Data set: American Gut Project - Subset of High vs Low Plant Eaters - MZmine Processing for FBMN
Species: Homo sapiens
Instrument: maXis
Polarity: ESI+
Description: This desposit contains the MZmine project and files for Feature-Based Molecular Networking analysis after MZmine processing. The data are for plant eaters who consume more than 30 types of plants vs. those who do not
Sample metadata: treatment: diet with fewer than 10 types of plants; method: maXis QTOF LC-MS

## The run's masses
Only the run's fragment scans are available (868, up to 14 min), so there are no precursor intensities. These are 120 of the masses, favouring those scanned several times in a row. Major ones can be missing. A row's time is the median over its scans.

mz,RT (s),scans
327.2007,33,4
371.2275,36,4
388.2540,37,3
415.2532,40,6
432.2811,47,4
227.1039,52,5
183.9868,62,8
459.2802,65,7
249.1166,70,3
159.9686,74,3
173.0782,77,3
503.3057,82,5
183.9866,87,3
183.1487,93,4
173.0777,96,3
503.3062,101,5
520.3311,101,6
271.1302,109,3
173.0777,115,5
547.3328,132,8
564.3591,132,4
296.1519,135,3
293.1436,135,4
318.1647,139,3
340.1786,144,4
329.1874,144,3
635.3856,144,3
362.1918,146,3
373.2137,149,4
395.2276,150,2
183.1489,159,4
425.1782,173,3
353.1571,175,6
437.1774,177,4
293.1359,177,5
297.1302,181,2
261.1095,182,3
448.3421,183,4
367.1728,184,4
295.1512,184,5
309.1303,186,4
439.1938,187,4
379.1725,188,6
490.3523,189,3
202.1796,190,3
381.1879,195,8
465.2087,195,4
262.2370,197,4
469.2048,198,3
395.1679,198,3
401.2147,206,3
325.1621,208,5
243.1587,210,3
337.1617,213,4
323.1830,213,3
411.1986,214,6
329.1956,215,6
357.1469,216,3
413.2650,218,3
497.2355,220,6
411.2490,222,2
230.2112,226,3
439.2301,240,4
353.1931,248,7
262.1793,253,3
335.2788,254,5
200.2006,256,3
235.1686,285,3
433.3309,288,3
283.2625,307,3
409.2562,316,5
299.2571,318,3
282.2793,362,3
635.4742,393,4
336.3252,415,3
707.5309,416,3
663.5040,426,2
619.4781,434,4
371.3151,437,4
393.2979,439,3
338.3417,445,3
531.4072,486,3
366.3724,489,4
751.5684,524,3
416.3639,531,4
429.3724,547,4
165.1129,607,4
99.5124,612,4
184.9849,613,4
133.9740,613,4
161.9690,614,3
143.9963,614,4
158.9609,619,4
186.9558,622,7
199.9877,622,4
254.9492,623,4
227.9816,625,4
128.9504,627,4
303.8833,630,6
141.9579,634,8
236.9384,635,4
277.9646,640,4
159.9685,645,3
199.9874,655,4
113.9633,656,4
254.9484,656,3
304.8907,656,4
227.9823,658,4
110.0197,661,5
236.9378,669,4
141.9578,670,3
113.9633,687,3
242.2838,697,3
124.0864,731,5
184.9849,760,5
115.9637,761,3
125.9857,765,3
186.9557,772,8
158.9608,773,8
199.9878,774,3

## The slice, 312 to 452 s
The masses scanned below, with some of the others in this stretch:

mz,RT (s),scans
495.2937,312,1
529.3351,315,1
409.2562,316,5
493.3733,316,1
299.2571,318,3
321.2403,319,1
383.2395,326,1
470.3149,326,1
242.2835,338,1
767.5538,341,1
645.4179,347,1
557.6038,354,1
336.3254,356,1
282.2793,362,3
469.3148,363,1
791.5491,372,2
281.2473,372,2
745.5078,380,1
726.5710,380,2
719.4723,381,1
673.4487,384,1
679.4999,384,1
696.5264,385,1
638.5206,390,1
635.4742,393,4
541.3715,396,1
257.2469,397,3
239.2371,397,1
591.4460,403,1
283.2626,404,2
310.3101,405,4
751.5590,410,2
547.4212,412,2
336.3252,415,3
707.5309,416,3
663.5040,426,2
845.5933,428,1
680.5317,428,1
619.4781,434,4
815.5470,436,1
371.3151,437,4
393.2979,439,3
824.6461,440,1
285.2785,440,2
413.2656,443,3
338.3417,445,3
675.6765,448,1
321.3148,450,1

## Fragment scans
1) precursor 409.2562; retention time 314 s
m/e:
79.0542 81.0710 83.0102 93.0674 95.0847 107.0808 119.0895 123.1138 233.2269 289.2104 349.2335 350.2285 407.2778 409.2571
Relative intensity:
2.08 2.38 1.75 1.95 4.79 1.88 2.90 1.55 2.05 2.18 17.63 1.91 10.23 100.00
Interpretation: Tentative composition C21H38NaO6+.
Peak formulas, by exact mass: 409.2571 C21H38NaO6+ (precursor) | 349.2335 C19H34NaO4+ (loss of C2H4O2) | 233.2269 C17H29+ | 95.0847 C7H11+ | 83.0102 C2H4NaO2+ | 79.0542 C6H7+
Structure candidates for C21H38O6 [M+Na]+, most likely first: 8-acetyloxy-2,2,14,14-tetramethylpentadecanedioic acid, CC(=O)OC(CCCCCC(C)(C)C(=O)O)CCCCCC(C)(C)C(=O)O, p=4% | CCCCCC(O)C1CC(OC(C)=O)C(CCCCCCCC(=O)OC)O1, p=4% | CCCCCC1OC(C(O)CCCCCCCC(=O)OC)CC1OC(C)=O, p=3% | other, p=89%

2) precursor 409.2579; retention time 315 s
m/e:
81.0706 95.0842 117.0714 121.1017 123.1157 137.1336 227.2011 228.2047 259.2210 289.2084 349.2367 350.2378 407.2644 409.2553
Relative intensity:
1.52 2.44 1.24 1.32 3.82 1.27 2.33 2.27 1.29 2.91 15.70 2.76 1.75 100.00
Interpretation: C23H37O6+; most likely C23H36O6 as [M+H]+. No structure assigned.
Peak formulas, by exact mass: 409.2553 C23H37O6+ (precursor) | 349.2367 C21H33O4+ (loss of C2H4O2) | 227.2011 C14H27O2+ | 123.1157 C9H15+ | 121.1017 C9H13+ | 81.0706 C6H9+

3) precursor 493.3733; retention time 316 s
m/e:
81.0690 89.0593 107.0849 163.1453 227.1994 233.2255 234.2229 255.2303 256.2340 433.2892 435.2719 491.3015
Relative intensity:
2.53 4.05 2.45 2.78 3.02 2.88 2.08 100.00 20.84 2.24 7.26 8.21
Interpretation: Tentatively CCCCCCCCCCCCCC(=O)OCCOCCOCCOCCOCCOCCO or a related isomer (C26H52O8, [M+H]+).
Peak formulas, by exact mass: 255.2303 C16H31O2+ | 89.0593 C4H9O2+

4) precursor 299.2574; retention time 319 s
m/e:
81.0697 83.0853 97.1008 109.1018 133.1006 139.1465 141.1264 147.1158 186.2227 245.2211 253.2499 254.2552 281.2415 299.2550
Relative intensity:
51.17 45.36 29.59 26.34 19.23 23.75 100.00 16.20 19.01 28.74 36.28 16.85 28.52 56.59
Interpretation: Ranked ion formulas (unconfirmed): C18H35O3+, score 0.83. Assuming C18H35O3+: fragments: 147.1158 C11H15+, 141.1264 C9H17O+, 133.1006 C10H13+, 109.1018 C8H13+, 97.1008 C7H13+, 83.0853 C6H11+, 81.0697 C6H9+. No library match.

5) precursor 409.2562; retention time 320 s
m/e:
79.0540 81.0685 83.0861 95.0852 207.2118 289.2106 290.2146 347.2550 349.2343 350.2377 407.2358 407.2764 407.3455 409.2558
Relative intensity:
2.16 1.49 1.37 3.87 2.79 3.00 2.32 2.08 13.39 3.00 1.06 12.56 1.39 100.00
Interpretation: Tentative composition C21H38NaO6+.

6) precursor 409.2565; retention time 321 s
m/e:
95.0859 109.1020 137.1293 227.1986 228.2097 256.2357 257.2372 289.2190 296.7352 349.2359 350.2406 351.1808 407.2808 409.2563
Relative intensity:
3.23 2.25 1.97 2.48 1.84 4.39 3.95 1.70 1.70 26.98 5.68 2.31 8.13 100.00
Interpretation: Tentative composition C21H38NaO6+.
Peak formulas, by exact mass: 409.2563 C21H38NaO6+ (precursor) | 95.0859 C7H11+

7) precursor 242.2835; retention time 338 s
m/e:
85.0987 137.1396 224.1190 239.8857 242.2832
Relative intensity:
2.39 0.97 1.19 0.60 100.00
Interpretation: Composition C16H36N+; not identified further.

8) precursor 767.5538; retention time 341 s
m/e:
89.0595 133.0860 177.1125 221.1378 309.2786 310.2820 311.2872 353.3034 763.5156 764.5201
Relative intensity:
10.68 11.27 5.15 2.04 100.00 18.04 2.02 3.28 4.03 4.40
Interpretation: Tentative composition C40H79O13+.
Peak formulas, by exact mass: 309.2786 C20H37O2+ | 177.1125 C8H17O4+ | 133.0860 C6H13O3+ | 89.0595 C4H9O2+
Structure candidates for C40H78O13 [M+H]+, most likely first: CCCCCCCCC=CCCCCCCCC(=O)OCCOCCOCCOCCOCCOCCOCCOCCOCCOCCOCCO (in silico), p=14% | other, p=86%

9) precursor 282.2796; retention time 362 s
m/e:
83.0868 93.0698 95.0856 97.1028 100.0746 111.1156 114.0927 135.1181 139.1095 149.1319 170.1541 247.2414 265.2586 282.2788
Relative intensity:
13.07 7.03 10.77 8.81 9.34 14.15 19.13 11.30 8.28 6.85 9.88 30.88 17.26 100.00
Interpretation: Probably FA 18:1 amide, C18H35NO, as [M+H]+.

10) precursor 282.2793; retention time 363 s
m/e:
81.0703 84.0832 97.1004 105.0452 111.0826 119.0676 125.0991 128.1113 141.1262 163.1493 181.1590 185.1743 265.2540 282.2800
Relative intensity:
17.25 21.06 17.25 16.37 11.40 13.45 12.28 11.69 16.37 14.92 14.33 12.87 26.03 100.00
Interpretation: Tentative composition C18H36NO+.

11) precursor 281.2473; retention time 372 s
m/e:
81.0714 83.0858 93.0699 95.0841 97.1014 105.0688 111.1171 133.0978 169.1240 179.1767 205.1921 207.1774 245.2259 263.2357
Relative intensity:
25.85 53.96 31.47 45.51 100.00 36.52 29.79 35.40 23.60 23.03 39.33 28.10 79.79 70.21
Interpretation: A weak lead: FA 18:2, C18H32O2, [M+H]+.
Peak formulas, by exact mass: 263.2357 C18H31O+ (loss of H2O) | 245.2259 C18H29+ (loss of 2 H2O) | 111.1171 C8H15+ | 105.0688 C8H9+ | 97.1014 C7H13+ | 93.0699 C7H9+ | 83.0858 C6H11+

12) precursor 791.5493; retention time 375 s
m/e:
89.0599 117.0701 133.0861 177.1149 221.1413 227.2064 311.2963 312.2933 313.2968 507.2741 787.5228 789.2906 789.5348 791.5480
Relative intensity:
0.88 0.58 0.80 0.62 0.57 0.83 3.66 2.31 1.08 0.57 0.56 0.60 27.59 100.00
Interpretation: Tentative composition C40H80NaO13+. Another ion of the same compound would help confirm this.

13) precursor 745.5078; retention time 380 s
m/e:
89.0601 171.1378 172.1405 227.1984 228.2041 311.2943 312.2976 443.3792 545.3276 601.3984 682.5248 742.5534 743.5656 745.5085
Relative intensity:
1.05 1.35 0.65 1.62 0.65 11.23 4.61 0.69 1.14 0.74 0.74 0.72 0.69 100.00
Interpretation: Tentative composition C38H74NaO12+. Another ion of the same compound would help confirm this.
Peak formulas, by exact mass: 745.5085 C38H74NaO12+ (precursor) | 545.3276 C26H50NaO10+ | 311.2943 C20H39O2+ | 171.1378 C10H19O2+ | 89.0601 C4H9O2+

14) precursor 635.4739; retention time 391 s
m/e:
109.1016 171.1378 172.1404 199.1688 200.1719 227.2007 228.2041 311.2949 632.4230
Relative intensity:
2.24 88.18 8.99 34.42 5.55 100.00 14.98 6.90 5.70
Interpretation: Tentatively CCCCCCCCCCCC(=O)OCCOCCOCCOCCOCCOCCOCCOC(=O)CCCCCCC or a related isomer (C34H66O10, [M+H]+).
Peak formulas, by exact mass: 311.2949 C20H39O2+ | 227.2007 C14H27O2+ | 199.1688 C12H23O2+ | 171.1378 C10H19O2+

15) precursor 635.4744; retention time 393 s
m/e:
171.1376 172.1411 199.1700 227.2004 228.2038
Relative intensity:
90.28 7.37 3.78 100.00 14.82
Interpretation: Tentatively CCCCCCCCCCCC(=O)OCCOCCOCCOCCOCCOCCOCCOC(=O)CCCCCCC or a related isomer (C34H66O10, [M+H]+).
Peak formulas, by exact mass: 227.2004 C14H27O2+ | 171.1376 C10H19O2+

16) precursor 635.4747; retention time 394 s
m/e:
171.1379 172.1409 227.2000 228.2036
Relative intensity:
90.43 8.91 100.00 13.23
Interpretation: Tentatively CCCCCCCCCCCC(=O)OCCOCCOCCOCCOCCOCCOCCOC(=O)CCCCCCC or a related isomer (C34H66O10, [M+H]+).
Peak formulas, by exact mass: 227.2000 C14H27O2+ | 171.1379 C10H19O2+

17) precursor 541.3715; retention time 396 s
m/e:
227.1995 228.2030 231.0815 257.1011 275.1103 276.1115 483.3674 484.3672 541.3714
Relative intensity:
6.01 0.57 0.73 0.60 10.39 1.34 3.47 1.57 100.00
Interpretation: [M+Na]+ of C28H54O8; probably CCCCCCCCCCCCCCCCCC(=O)OCCOCCOCCOCCOCC(=O)O or a near isomer.
Peak formulas, by exact mass: 541.3714 C28H54NaO8+ (precursor) | 257.1011 C12H17O6+ | 227.1995 C14H27O2+

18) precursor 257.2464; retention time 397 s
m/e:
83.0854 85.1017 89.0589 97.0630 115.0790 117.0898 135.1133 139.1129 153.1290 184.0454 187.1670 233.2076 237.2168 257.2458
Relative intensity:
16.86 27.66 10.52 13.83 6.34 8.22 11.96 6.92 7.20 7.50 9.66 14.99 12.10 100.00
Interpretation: C16H33O2+; most likely C16H32O2 as [M+H]+. No structure assigned.

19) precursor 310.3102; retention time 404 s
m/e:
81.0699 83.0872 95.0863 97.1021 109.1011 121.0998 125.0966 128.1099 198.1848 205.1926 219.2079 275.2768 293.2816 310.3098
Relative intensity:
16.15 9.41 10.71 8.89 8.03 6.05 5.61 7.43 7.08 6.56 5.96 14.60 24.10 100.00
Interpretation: Probably FA 20:1 amide, C20H39NO, as [M+H]+.

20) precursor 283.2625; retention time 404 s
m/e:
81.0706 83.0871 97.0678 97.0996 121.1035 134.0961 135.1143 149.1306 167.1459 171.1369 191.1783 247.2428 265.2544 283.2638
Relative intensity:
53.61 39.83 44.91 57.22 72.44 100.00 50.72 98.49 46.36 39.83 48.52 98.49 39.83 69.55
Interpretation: Composition C18H35O2+; not identified further.

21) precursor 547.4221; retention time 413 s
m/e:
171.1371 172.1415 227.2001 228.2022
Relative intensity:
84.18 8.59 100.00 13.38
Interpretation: Tentatively CCCCCCCCCCCC(=O)OCCOCCOCCOCCOCCOC(=O)CCCCCCC or a related isomer (C30H58O8, [M+H]+).
Peak formulas, by exact mass: 227.2001 C14H27O2+ | 171.1371 C10H19O2+

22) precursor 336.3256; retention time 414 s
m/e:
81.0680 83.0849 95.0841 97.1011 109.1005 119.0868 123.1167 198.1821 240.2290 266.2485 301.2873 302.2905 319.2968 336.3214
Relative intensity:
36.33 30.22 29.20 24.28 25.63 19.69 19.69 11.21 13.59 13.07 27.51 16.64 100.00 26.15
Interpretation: Composition C22H42NO+; not identified further.

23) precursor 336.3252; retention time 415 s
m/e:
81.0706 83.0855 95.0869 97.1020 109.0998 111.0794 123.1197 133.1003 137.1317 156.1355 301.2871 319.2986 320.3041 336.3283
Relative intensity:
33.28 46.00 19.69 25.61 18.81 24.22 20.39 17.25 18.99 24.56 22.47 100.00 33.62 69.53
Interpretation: Losses from the precursor: NH3 to 319.2986, H2O + NH3 to 301.2871. No confident formula. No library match.

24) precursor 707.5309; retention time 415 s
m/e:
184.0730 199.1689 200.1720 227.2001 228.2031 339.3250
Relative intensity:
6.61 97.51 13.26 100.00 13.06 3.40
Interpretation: [M+H]+ of C38H74O11; probably CCCCCCCCCCCC(=O)OCCOCCOCCOCCOCCOCCOCCOCCOC(=O)CCCCCCCCC or a near isomer. Class: Glycerolipids.
Peak formulas, by exact mass: 227.2001 C14H27O2+ | 199.1689 C12H23O2+

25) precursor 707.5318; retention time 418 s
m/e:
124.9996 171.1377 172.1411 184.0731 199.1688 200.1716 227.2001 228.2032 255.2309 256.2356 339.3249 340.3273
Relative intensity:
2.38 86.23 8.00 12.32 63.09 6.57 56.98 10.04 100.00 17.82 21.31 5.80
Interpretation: Tentative composition C38H75O11+.
Peak formulas, by exact mass: 339.3249 C22H43O2+ | 255.2309 C16H31O2+ | 227.2001 C14H27O2+ | 199.1688 C12H23O2+ | 171.1377 C10H19O2+
Structure candidates for C38H74O11 [M+H]+, most likely first: CCCCCCCCCCCCCC(=O)OCCOCCOCCOCCOCCOCCOCCOCCOC(=O)CCCCCCC (in silico), p=14% | other, p=86%

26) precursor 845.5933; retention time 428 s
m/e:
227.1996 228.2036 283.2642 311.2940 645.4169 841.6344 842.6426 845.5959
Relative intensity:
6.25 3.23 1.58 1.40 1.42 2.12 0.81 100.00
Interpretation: Tentatively CCCCCCCCCCCC(=O)OCCOCCOCCOCCOCCOCCOCCOCCOCCOCCOC(=O)CCCCCCCCCCC or a related isomer (C44H86O13, [M+Na]+). Class: Glycerolipids.
Peak formulas, by exact mass: 845.5959 C44H86NaO13+ (precursor) | 645.4169 C32H62NaO11+ | 311.2940 C20H39O2+ | 283.2642 C18H35O2+ | 227.1996 C14H27O2+

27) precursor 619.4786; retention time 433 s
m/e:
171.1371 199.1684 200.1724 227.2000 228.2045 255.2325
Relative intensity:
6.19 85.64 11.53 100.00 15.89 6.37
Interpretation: Tentative composition C34H67O9+. Another ion of the same compound would help confirm this.
Peak formulas, by exact mass: 255.2325 C16H31O2+ | 227.2000 C14H27O2+ | 199.1684 C12H23O2+ | 171.1371 C10H19O2+

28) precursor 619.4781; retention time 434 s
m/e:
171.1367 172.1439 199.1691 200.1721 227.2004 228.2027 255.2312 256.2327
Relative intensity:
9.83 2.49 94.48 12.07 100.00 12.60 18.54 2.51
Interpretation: Tentative composition C34H67O9+. Another ion of the same compound would help confirm this.
Peak formulas, by exact mass: 255.2312 C16H31O2+ | 227.2004 C14H27O2+ | 199.1691 C12H23O2+ | 171.1367 C10H19O2+

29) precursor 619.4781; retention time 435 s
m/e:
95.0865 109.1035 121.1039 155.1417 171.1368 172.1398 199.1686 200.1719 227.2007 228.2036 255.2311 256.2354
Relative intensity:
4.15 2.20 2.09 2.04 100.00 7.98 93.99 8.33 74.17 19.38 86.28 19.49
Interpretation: Tentative composition C34H67O9+. Another ion of the same compound would help confirm this.
Peak formulas, by exact mass: 255.2311 C16H31O2+ | 227.2007 C14H27O2+ | 199.1686 C12H23O2+ | 171.1368 C10H19O2+

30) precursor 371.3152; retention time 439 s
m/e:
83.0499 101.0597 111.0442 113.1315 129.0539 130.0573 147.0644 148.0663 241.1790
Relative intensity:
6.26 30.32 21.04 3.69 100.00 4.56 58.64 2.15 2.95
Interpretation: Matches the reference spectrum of Di(2-ethylhexyl) adipate. Formula C22H42O4, ion [M+H]+, structure CCCCC(CC)COC(=O)CCCCC(=O)OCC(CC)CCCC.
Peak formulas, by exact mass: 241.1790 C14H25O3+ (*C(=O)CCCCC(=O)OCC(CC)CCCC) | 147.0644 C6H11O4+ | 129.0539 C6H9O3+ | 111.0442 C6H7O2+ | 101.0597 C5H9O2+

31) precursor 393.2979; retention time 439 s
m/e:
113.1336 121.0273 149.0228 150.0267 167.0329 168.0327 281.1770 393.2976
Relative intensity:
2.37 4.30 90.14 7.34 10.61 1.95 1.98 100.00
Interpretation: Comes out with scan 30, and the two masses fit one molecule, C22H42O4, as [M+H]+ there and [M+Na]+ here. The ion is then C22H42NaO4+.

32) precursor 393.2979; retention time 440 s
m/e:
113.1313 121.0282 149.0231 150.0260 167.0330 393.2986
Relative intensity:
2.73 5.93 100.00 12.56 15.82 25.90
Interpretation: Appears at about the same time as scan 30, and the two masses fit one molecule, C22H42O4, as [M+H]+ there and [M+Na]+ here. The ion is then C22H42NaO4+.

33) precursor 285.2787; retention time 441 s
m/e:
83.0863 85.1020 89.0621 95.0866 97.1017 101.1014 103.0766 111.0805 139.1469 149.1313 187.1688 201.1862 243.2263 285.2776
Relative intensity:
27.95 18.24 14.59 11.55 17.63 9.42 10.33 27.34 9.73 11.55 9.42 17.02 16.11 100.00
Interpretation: C18H37O2+; most likely C18H36O2 as [M+H]+. No structure assigned.

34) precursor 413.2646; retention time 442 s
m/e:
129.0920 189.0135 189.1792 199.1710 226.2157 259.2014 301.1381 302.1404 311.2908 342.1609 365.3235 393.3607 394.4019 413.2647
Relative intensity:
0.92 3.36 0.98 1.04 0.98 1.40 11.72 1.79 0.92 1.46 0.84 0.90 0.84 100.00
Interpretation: Composition C24H38NaO4+; not identified further.

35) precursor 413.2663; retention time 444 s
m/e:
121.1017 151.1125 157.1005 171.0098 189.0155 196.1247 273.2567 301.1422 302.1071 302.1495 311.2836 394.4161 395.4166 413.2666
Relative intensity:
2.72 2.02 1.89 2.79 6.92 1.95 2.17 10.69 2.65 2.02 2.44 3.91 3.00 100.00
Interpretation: Tentatively Diisooctyl phthalate, CC(C)CCCCCOC(=O)c1ccccc1C(=O)OCCCCCC(C)C or a related isomer (C24H38O4, [M+Na]+). Class: Benzene and substituted derivatives.
Peak formulas, by exact mass: 413.2666 C24H38NaO4+ (precursor) | 302.1495 C16H23NaO4+• | 301.1422 C16H22NaO4+ | 273.2567 C20H33+ | 196.1247 C15H16+• | 189.0155 C8H6NaO4+ | 157.1005 C12H13+ | 121.1017 C9H13+

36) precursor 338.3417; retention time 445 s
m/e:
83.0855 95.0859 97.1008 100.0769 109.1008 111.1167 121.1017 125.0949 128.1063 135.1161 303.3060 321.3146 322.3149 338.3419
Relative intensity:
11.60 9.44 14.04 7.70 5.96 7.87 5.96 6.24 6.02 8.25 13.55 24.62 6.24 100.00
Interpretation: A weak lead: FA 22:1 amide, C22H43NO, [M+H]+.
Peak formulas, by exact mass: 338.3419 C22H44NO+ (precursor) | 321.3146 C22H41O+ (loss of NH3) | 135.1161 C10H15+ | 128.1063 C7H14NO+ | 125.0949 C8H13O+ | 121.1017 C9H13+ | 111.1167 C8H15+ | 109.1008 C8H13+ | 97.1008 C7H13+ | 95.0859 C7H11+ | 83.0855 C6H11+

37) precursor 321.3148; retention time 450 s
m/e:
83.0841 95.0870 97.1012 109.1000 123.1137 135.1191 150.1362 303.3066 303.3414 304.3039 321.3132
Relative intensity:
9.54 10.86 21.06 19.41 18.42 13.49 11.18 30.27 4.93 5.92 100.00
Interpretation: Elutes with scan 36, and the two masses fit one molecule, C22H43NO, as [M+H]+ there and [M+H-NH3]+ here. The ion is then C22H41O+.

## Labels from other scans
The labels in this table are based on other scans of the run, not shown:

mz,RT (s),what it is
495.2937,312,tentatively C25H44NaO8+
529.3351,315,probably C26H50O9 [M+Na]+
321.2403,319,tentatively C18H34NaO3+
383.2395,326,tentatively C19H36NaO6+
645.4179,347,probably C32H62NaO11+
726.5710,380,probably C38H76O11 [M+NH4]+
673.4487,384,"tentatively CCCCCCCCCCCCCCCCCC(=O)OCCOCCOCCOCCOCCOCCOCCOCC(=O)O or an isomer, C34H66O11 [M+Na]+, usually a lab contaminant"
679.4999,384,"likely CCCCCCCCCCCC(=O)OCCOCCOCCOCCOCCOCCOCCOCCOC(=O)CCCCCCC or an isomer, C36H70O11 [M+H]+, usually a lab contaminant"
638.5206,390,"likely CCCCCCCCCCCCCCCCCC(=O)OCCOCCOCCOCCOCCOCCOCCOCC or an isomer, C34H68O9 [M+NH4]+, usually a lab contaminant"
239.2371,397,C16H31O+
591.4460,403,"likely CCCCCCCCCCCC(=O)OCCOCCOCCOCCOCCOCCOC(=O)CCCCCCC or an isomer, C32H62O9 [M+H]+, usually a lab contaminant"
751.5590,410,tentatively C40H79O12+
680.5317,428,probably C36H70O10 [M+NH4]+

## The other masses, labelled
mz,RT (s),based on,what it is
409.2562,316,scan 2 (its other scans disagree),probably C23H36O6 [M+H]+
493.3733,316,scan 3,"tentatively CCCCCCCCCCCCCC(=O)OCCOCCOCCOCCOCCOCCO or an isomer, C26H52O8 [M+H]+, usually a lab contaminant"
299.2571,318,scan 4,no label
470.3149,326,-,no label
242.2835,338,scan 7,probably C16H36N+
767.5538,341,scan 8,tentatively C40H79O13+
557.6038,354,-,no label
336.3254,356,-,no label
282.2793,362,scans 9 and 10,"likely FA 18:1 amide, C18H35NO [M+H]+, usually a lab contaminant"
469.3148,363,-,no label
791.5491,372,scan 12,tentatively C40H80NaO13+
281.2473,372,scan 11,"tentatively FA 18:2, C18H32O2 [M+H]+"
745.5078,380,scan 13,tentatively C38H74NaO12+
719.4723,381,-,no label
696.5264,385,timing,"probably [M+NH4]+ of the molecule that gives 679.4999 (C36H70O11), usually a lab contaminant"
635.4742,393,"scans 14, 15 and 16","tentatively CCCCCCCCCCCC(=O)OCCOCCOCCOCCOCCOCCOCCOC(=O)CCCCCCC or an isomer, C34H66O10 [M+H]+, usually a lab contaminant"
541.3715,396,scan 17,"likely CCCCCCCCCCCCCCCCCC(=O)OCCOCCOCCOCCOCC(=O)O or an isomer, C28H54O8 [M+Na]+, usually a lab contaminant"
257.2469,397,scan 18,probably C16H32O2 [M+H]+
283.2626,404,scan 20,probably C18H35O2+
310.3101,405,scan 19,"likely FA 20:1 amide, C20H39NO [M+H]+"
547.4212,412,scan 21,"tentatively CCCCCCCCCCCC(=O)OCCOCCOCCOCCOCCOC(=O)CCCCCCC or an isomer, C30H58O8 [M+H]+, usually a lab contaminant"
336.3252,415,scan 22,probably C22H42NO+
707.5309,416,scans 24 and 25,"likely CCCCCCCCCCCC(=O)OCCOCCOCCOCCOCCOCCOCCOCCOC(=O)CCCCCCCCC or an isomer, C38H74O11 [M+H]+, usually a lab contaminant"
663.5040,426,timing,probably [M+H]+ of the molecule that gives 680.5317 (C36H70O10)
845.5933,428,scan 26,"tentatively CCCCCCCCCCCC(=O)OCCOCCOCCOCCOCCOCCOCCOCCOCCOCCOC(=O)CCCCCCCCCCC or an isomer, C44H86O13 [M+Na]+, usually a lab contaminant"
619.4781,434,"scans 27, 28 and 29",tentatively C34H67O9+
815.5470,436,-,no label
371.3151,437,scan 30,"putatively Di(2-ethylhexyl) adipate, C22H42O4 [M+H]+, usually a lab contaminant"
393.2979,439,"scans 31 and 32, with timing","probably [M+Na]+ of the molecule that gives 371.3151 (putatively Di(2-ethylhexyl) adipate), usually a lab contaminant"
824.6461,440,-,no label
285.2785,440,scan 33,probably C18H36O2 [M+H]+
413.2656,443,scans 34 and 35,"tentatively Diisooctyl phthalate or an isomer, C24H38O4 [M+Na]+, usually a lab contaminant"
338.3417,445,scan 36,"tentatively FA 22:1 amide, C22H43NO [M+H]+, usually a lab contaminant"
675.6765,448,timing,"probably [2M+H]+ of the molecule that gives 338.3417 (tentatively FA 22:1 amide), usually a lab contaminant"
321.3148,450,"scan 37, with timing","probably [M+H-NH3]+ of the molecule that gives 338.3417 (tentatively FA 22:1 amide), usually a lab contaminant"

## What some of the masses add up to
- At 384 s, 2 masses probably come from one molecule, likely CCCCCCCCCCCC(=O)OCCOCCOCCOCCOCCOCCOCCOCCOC(=O)CCCCCCC or an isomer (C36H70O11), usually a lab contaminant: 679.4999 [M+H]+ and 696.5264 [M+NH4]+.
- At 428 s, 2 masses probably come from one molecule, C36H70O10: 680.5317 [M+NH4]+ and 663.5040 [M+H]+.
- At 437 s, 2 masses probably come from one molecule, putatively Di(2-ethylhexyl) adipate (C22H42O4), usually a lab contaminant: 371.3151 [M+H]+ and 393.2979 [M+Na]+.
- At 445 s, 3 masses probably come from one molecule, tentatively FA 22:1 amide (C22H43NO), usually a lab contaminant: 338.3417 [M+H]+, 675.6765 [2M+H]+ and 321.3148 [M+H-NH3]+.